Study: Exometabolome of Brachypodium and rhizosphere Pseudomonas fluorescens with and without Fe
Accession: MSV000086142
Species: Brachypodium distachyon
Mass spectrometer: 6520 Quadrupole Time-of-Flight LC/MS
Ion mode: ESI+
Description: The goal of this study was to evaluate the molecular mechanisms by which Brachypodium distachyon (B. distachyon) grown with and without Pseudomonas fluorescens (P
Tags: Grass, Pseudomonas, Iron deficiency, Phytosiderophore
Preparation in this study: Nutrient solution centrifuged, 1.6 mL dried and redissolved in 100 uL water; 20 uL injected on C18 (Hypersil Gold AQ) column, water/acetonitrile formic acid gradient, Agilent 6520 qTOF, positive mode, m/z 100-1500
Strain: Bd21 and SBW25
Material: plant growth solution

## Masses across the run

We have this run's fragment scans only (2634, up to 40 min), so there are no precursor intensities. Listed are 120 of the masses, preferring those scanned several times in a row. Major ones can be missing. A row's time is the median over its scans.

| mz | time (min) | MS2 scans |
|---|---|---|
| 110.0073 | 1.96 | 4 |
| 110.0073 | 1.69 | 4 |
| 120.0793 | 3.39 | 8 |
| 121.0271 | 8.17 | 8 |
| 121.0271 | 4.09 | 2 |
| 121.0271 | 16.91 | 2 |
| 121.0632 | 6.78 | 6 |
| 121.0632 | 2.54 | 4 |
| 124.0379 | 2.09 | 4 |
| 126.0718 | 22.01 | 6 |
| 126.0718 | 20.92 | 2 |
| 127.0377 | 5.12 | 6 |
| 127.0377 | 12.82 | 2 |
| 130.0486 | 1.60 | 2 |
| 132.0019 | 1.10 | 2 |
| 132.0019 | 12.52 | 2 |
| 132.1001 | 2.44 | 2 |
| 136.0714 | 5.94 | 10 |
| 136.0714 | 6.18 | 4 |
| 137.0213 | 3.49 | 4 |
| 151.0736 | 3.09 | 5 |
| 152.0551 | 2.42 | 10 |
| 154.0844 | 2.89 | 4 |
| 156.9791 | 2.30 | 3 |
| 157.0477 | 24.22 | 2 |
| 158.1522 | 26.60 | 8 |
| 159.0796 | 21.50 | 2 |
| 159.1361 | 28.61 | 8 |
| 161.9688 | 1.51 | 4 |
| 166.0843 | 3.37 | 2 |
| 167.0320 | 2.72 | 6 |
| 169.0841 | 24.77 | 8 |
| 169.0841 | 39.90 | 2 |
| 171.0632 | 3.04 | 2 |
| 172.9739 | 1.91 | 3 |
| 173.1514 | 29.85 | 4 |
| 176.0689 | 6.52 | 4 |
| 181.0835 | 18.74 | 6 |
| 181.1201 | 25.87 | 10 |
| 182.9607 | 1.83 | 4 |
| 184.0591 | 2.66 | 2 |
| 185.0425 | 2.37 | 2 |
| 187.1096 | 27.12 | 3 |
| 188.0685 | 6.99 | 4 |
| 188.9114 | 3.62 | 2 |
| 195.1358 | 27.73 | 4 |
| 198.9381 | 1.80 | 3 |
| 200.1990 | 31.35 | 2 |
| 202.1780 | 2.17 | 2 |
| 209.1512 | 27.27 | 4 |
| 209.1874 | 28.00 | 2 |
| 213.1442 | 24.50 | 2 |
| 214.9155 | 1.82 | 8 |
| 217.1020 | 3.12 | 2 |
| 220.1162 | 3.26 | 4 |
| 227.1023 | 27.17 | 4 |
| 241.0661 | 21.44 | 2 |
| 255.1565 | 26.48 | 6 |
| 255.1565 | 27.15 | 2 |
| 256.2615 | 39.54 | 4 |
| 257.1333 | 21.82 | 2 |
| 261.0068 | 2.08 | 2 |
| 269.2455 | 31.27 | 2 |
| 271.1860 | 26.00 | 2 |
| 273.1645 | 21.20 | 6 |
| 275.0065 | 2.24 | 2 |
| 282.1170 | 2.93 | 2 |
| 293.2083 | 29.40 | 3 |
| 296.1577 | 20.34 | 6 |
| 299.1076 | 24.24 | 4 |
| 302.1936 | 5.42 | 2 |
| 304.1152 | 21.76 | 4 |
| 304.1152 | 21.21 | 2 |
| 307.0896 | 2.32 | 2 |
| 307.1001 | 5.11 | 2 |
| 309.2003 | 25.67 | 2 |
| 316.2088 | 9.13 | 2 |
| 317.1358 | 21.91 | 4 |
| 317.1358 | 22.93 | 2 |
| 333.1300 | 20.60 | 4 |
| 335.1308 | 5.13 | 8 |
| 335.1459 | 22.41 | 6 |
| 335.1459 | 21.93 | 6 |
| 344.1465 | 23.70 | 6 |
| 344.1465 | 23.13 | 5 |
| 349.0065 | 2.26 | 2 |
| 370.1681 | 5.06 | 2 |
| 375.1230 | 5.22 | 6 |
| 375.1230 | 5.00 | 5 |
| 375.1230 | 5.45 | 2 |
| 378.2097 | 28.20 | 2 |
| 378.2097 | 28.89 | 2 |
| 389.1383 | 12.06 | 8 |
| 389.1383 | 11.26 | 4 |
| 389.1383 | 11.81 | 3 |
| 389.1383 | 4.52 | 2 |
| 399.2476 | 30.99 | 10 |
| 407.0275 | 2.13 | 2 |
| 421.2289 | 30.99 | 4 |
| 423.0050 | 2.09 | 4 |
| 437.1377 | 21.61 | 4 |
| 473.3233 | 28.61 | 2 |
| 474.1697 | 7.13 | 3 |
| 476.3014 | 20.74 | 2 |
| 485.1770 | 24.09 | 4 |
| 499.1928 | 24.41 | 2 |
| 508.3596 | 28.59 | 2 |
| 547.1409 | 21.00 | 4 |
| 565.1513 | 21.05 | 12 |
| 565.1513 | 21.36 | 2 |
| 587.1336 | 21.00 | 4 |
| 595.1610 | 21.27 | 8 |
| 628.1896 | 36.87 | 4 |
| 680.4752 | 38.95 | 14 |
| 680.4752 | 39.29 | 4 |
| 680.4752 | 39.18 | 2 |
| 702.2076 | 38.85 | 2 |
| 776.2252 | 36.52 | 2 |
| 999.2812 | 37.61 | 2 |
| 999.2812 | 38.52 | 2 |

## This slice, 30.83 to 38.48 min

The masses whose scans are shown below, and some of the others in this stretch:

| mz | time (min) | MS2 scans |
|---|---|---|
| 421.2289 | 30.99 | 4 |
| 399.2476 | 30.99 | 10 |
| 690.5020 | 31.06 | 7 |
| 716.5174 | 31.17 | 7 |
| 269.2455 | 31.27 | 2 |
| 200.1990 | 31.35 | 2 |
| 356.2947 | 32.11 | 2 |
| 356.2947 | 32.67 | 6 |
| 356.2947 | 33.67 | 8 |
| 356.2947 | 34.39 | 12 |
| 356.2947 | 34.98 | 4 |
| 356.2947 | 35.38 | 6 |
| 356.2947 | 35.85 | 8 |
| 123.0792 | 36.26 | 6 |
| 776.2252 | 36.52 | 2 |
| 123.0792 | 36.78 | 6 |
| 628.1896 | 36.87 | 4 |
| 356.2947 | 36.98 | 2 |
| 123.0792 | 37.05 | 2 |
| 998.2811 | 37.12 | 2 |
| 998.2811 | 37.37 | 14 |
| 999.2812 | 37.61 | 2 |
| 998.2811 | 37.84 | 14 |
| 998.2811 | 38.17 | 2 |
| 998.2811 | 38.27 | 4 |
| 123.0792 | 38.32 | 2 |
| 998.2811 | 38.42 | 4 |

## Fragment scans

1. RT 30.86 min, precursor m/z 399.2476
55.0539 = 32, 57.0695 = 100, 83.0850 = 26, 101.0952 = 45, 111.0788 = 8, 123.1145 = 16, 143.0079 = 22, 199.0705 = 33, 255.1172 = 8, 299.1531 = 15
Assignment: Formula C18H39O7P, ion [M+H]+. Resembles Tri(butoxyethyl)phosphate (CCCCOCCOP(=O)(OCCOCCCC)OCCOCCCC) but not peak for peak; possibly an isomer.
Peaks:
  55.0539 C4H7+
  57.0695 C4H9+
  83.0850 C6H11+
  101.0952 C6H13O+
  199.0705 C6H16O5P+

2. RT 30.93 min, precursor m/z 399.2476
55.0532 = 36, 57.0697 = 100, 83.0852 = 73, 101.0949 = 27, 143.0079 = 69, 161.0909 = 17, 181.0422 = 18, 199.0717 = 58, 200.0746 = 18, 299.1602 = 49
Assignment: [M+H]+ of C18H39O7P: Tri(butoxyethyl)phosphate, CCCCOCCOP(=O)(OCCOCCCC)OCCOCCCC. (p = 0.93). Class: Organic phosphoric acids and derivatives.
Peaks:
  55.0532 C4H7+
  57.0697 C4H9+
  83.0852 C6H11+
  101.0949 C6H13O+
  199.0717 C6H16O5P+
  299.1602 C12H28O6P+ loss of C6H12O
Candidates for C18H39O7P [M+H]+, with the chance of each:
  Tri(butoxyethyl)phosphate, CCCCOCCOP(=O)(OCCOCCCC)OCCOCCCC, p=93%
  something else, p=7%

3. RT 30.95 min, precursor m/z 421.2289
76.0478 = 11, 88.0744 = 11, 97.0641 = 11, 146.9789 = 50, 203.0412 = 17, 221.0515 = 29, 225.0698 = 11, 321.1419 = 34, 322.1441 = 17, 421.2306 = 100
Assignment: Appears at about the same time as scan 2, and the two masses fit one molecule, C18H39O7P, as [M+H]+ there and [M+Na]+ here. The ion is then C18H39NaO7P+.

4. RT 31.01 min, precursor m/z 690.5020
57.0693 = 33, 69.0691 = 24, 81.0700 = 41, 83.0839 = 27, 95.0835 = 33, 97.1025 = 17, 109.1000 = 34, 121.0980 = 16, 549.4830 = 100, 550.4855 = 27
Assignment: Ion formula C37H73NO8P+; adduct and structure open. (p = 0.99).
Peaks:
  57.0693 C4H9+
  69.0691 C5H9+
  81.0700 C6H9+
  83.0839 C6H11+
  109.1000 C8H13+
  549.4830 C35H65O4+ loss of C2H8NO4P

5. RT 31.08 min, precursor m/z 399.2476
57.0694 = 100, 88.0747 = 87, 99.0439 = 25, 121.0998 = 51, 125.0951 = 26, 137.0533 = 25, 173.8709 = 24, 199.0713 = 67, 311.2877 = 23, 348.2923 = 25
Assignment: Tentatively Tri(butoxyethyl)phosphate, CCCCOCCOP(=O)(OCCOCCCC)OCCOCCCC (C18H39O7P, [M+H]+). Some main peaks are unassigned, so the spectrum may be mixed.

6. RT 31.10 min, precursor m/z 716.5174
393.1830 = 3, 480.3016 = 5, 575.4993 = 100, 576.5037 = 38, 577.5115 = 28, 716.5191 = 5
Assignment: Fragments are those of a phosphatidylethanolamine. Mass fits PE 34:2, C39H74NO8P, as [M+H]+.
Peaks:
  480.3016 C23H47NO7P+
  575.4993 C37H67O4+ loss of C2H8NO4P
  577.5115 C37H69O4+ loss of C2H6NO4P
  716.5191 C39H75NO8P+ (precursor)

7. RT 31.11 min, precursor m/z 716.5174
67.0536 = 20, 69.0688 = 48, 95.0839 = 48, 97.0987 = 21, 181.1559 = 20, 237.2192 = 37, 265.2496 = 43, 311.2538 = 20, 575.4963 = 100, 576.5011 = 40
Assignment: Level 3: PE 34:2 | C39H74NO8P | [M+H]+.
Peaks:
  67.0536 C5H7+
  69.0688 C5H9+
  95.0839 C7H11+
  237.2192 C16H29O+
  265.2496 C18H33O+
  311.2538 C19H35O3+
  575.4963 C37H67O4+ loss of C2H8NO4P

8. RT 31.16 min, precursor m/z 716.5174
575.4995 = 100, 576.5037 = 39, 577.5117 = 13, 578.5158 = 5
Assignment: Lipid: PE 34:2 (C39H74NO8P, [M+H]+). Sum composition; the individual chains are not resolved.
Peaks:
  575.4995 C37H67O4+ loss of C2H8NO4P
  577.5117 C37H69O4+ loss of C2H6NO4P

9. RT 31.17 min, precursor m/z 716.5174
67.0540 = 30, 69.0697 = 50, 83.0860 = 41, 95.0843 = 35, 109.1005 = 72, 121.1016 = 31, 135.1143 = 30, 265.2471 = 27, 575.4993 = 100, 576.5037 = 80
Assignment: PE 34:2, C39H74NO8P, [M+H]+; phosphatidylethanolamine by its class-specific fragments.
Peaks:
  67.0540 C5H7+
  69.0697 C5H9+
  95.0843 C7H11+
  109.1005 C8H13+
  575.4993 C37H67O4+ loss of C2H8NO4P
  576.5037 C33H71NO4P+ loss of C6H4O4

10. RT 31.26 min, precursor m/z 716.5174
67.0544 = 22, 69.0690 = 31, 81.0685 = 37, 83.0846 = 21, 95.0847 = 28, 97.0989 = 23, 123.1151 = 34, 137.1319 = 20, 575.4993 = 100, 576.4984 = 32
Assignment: PE 34:2, C39H74NO8P, [M+H]+; phosphatidylethanolamine by its class-specific fragments.
Peaks:
  67.0544 C5H7+
  69.0690 C5H9+
  81.0685 C6H9+
  83.0846 C6H11+
  95.0847 C7H11+
  123.1151 C9H15+
  137.1319 C10H17+
  575.4993 C37H67O4+ loss of C2H8NO4P

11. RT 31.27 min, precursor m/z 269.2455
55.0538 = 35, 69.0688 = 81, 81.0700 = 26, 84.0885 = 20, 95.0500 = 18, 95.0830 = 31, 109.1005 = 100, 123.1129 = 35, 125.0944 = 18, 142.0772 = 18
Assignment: Ion formula C17H33O2+; adduct and structure open. (p = 0.99).
Peaks:
  55.0538 C4H7+
  69.0688 C5H9+
  81.0700 C6H9+ loss of C11H24O2
  109.1005 C8H13+ loss of C9H20O2
  125.0944 C8H13O+ loss of C9H20O

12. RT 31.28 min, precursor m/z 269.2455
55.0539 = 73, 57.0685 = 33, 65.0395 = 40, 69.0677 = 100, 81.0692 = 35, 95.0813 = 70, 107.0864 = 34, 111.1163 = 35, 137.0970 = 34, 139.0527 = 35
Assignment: Ion formula C17H33O2+; adduct and structure open. Some main peaks are unassigned, so the spectrum may be mixed.

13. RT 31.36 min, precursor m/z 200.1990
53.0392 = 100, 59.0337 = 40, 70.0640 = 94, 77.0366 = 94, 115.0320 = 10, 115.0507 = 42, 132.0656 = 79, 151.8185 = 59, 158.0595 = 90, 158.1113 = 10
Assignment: C12H26NO+; most likely C12H25NO as [M+H]+. No structure assigned. Some main peaks are unassigned, so the spectrum may be mixed.

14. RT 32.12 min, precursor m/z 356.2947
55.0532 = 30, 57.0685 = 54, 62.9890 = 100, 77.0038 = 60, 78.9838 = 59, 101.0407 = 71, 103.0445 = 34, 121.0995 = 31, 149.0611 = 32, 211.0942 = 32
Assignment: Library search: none. No confident formula. Small ions: 121.0995 C9H13+, 57.0685 C4H9+, 55.0532 C4H7+.

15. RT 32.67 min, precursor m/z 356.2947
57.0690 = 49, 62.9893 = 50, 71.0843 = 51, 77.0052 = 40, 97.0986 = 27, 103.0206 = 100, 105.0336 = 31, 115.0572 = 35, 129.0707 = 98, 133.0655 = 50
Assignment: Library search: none. No confident formula. Small ions: 71.0843 C5H11+, 57.0690 C4H9+.

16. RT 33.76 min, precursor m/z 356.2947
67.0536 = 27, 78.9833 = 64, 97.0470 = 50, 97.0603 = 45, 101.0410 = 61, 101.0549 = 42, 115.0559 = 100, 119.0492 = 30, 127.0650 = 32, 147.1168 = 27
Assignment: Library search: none. No confident formula. Small ions: 67.0536 C5H7+.

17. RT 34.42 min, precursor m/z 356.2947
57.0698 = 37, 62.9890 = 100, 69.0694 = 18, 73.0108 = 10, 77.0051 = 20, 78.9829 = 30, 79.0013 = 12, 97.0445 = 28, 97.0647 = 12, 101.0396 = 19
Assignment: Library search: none. Formula candidates: C21H42NOS+, score 0.37. Small ions: 97.0647 C6H9O+, 69.0694 C5H9+, 57.0698 C4H9+.

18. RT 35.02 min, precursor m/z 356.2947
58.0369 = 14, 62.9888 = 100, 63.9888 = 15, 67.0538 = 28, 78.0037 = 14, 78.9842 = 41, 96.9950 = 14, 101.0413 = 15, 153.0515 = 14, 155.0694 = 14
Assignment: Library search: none. No confident formula. Small ions: 155.0694 C8H11O3+, 67.0538 C5H7+.

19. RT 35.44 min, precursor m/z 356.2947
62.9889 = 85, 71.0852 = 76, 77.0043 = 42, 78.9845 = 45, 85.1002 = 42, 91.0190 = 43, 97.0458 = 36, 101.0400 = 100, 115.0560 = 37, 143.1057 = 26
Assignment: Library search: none. No confident formula. Small ions: 85.1002 C6H13+, 71.0852 C5H11+.

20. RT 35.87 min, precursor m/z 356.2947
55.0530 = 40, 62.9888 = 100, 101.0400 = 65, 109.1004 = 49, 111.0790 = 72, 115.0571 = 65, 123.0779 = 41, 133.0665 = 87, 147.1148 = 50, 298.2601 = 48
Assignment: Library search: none. Formula candidates: C21H42NOS+, score 0.50. If right, neutral C21H41NOS, [M+H]+. Under C21H42NOS+: assigned ions: 147.1148 C11H15+, 133.0665 C6H13OS+, 115.0571 C6H11S+, 111.0790 C7H11O+, 109.1004 C8H13+, 62.9888 CH3OS+, 55.0530 C4H7+.

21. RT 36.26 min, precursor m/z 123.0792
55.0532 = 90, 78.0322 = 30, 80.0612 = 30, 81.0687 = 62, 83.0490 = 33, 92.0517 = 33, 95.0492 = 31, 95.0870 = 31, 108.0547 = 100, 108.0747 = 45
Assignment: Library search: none. No confident formula. Mass differences fit C2H4 to 95.0492, C2H2O to 81.0687. Small ions: 95.0492 C6H7O+, 83.0490 C5H7O+, 81.0687 C6H9+, 55.0532 C4H7+.

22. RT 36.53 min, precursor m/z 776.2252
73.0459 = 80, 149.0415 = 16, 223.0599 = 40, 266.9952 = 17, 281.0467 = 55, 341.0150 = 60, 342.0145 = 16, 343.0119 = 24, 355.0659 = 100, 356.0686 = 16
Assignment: Likely siloxane background ion. (p = 0.95)

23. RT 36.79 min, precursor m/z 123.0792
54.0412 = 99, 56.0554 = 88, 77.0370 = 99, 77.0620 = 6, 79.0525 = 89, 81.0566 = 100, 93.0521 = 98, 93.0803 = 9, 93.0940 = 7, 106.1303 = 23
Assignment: C8H11O+; most likely C8H10O as [M+H]+. No structure assigned. Some main peaks are unassigned, so the spectrum may be mixed.

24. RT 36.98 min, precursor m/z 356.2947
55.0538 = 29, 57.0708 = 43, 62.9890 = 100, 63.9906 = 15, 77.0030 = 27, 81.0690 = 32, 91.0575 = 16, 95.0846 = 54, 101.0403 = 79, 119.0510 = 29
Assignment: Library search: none. Formula candidates: C21H42NOS+, score 0.56. If right, neutral C21H41NOS, [M+H]+. Under C21H42NOS+: peaks explained: 119.0510 C5H11OS+, 101.0403 C5H9S+, 95.0846 C7H11+, 91.0575 C4H11S+, 81.0690 C6H9+, 62.9890 CH3OS+, 55.0538 C4H7+.

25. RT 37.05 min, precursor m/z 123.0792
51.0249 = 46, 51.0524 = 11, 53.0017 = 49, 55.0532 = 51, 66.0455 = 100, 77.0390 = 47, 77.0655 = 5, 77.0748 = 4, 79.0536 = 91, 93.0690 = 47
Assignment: C8H11O+; most likely C8H10O as [M+H]+. No structure assigned. (p = 0.87).
Peaks:
  53.0017 C3HO+ loss of C5H10
  55.0532 C4H7+ loss of C4H4O
  79.0536 C6H7+ loss of C2H4O
  93.0690 C7H9+ loss of CH2O
Candidates for C8H10O [M+H]+, with the chance of each:
  bicyclo[3.2.1]oct-6-en-3-one, O=C1CC2C=CC(C1)C2, p=4%
  4-Ethylphenol, CCc1ccc(O)cc1, p=4%
  3,4-Xylenol, Cc1ccc(O)cc1C, p=3%
  something else, p=89%

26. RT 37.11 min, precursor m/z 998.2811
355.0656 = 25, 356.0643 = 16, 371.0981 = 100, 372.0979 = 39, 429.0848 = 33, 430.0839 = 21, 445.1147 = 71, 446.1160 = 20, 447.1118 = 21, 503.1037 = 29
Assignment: Likely siloxane background ion. A better scan would help confirm this. (p = 0.93)

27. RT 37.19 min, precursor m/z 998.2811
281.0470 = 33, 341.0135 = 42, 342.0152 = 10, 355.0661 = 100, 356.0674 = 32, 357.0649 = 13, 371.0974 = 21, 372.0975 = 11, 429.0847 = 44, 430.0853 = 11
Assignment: Likely siloxane background ion. (p = 0.95)

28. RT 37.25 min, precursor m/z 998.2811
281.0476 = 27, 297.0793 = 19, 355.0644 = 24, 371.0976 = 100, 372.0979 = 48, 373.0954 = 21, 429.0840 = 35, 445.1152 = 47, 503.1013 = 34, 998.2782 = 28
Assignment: Likely siloxane background ion. A better scan would help confirm this. (p = 0.93)

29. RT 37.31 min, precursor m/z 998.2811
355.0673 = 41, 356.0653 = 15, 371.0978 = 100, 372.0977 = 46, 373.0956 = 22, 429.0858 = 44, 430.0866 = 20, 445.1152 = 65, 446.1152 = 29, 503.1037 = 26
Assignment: Likely siloxane background ion. A better scan would help confirm this. (p = 0.93)

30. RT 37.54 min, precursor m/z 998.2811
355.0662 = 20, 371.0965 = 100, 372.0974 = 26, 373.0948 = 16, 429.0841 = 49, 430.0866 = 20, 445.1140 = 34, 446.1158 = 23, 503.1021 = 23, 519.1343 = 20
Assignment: Likely siloxane background ion. A better scan would help confirm this. (p = 0.93)

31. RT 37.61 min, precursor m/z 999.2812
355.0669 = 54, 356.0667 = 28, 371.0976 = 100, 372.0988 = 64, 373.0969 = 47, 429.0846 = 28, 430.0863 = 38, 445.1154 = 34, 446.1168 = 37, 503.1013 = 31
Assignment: Likely siloxane background ion. A better scan would help confirm this. (p = 0.93)

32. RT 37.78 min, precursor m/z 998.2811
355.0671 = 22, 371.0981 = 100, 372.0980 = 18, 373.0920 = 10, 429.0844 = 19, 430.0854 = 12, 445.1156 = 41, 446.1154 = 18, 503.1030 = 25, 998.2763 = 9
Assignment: Likely siloxane background ion. A better scan would help confirm this. (p = 0.93)

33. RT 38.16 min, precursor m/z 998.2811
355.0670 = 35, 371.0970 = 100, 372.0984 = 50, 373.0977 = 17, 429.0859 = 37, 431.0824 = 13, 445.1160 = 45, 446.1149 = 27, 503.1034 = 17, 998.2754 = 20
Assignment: Likely siloxane background ion. A better scan would help confirm this. (p = 0.93)

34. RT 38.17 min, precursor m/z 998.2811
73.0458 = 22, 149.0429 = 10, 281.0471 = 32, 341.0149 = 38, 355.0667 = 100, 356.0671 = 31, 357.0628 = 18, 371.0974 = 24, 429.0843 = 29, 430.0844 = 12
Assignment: Likely siloxane background ion. (p = 0.95)

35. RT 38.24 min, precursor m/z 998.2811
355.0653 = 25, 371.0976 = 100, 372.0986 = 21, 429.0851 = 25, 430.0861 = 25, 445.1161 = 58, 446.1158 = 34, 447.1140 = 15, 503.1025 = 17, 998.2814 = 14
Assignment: Likely siloxane background ion. A better scan would help confirm this. (p = 0.93)

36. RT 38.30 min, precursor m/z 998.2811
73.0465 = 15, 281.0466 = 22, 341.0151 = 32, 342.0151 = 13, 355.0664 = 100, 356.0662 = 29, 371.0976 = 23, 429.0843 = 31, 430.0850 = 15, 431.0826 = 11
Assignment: Likely siloxane background ion. (p = 0.95)

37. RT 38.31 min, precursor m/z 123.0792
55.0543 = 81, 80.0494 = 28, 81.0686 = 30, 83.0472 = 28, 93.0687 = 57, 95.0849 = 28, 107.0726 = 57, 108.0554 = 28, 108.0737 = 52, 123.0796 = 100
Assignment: Ion formula C8H11O+; adduct and structure open. May be an in-source fragment.

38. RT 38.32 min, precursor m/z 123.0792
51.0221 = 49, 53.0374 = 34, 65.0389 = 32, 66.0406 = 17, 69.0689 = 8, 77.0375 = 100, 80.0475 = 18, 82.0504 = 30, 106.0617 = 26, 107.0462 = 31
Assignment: Ion formula C8H11O+; adduct and structure open. A better scan would help confirm this. (p = 0.95).
Peaks:
  51.0221 C4H3+ loss of C4H8O
  53.0374 C4H5+ loss of C4H6O
  65.0389 C5H5+ loss of C3H6O
  69.0689 C5H9+ loss of C3H2O
  77.0375 C6H5+ loss of C2H6O

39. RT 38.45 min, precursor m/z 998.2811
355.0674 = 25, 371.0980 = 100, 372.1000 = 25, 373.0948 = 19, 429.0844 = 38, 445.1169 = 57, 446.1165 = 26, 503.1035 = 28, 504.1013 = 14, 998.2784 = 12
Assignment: Likely siloxane background ion. A better scan would help confirm this. (p = 0.93)

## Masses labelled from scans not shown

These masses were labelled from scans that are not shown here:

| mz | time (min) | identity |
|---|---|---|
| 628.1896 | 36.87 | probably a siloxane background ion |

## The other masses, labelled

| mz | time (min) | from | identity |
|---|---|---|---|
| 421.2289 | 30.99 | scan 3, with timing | probably [M+Na]+ of the molecule that gives 399.2476 (Tri(butoxyethyl)phosphate), usually a lab contaminant |
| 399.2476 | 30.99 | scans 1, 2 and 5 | Tri(butoxyethyl)phosphate, C18H39O7P [M+H]+, usually a lab contaminant |
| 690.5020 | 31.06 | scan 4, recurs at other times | C37H73NO8P+ (perhaps background, or a peak's tail) |
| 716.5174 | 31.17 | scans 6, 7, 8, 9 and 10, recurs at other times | PE 34:2, C39H74NO8P [M+H]+ (perhaps background, or a peak's tail) |
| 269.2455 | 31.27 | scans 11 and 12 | C17H33O2+ |
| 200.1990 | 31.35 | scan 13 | probably C12H25NO [M+H]+ (the spectrum may be mixed) |
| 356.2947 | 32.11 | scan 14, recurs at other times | not assigned (perhaps background, or a peak's tail) |
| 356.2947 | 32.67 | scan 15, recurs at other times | not assigned (perhaps background, or a peak's tail) |
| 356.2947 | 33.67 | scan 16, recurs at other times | not assigned (perhaps background, or a peak's tail) |
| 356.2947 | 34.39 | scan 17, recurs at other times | not assigned (perhaps background, or a peak's tail) |
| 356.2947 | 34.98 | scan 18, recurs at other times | not assigned (perhaps background, or a peak's tail) |
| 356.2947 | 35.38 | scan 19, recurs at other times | not assigned (perhaps background, or a peak's tail) |
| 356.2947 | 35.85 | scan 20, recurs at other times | not assigned (perhaps background, or a peak's tail) |
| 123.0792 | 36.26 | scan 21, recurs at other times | not assigned (perhaps background, or a peak's tail) |
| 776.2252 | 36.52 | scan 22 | probably a siloxane background ion |
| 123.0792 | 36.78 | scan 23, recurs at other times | probably C8H10O [M+H]+ (the spectrum may be mixed) (perhaps background, or a peak's tail) |
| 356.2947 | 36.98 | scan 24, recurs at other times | not assigned (perhaps background, or a peak's tail) |
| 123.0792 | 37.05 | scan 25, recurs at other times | probably C8H10O [M+H]+ (perhaps background, or a peak's tail) |
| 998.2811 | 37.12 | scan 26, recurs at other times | probably a siloxane background ion (perhaps background, or a peak's tail) |
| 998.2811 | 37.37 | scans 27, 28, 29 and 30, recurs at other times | probably a siloxane background ion (perhaps background, or a peak's tail) |
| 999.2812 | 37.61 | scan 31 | probably a siloxane background ion |
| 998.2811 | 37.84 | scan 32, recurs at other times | probably a siloxane background ion (perhaps background, or a peak's tail) |
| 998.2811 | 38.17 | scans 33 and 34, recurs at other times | probably a siloxane background ion (perhaps background, or a peak's tail) |
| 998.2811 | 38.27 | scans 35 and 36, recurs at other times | probably a siloxane background ion (perhaps background, or a peak's tail) |
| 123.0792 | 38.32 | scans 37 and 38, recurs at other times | probably C8H11O+ (perhaps background, or a peak's tail) |
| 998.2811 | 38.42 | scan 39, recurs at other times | probably a siloxane background ion (perhaps background, or a peak's tail) |

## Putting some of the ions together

- At 30.99 min, 2 masses probably come from one molecule, Tri(butoxyethyl)phosphate (C18H39O7P), usually a lab contaminant: 399.2476 [M+H]+ and 421.2289 [M+Na]+.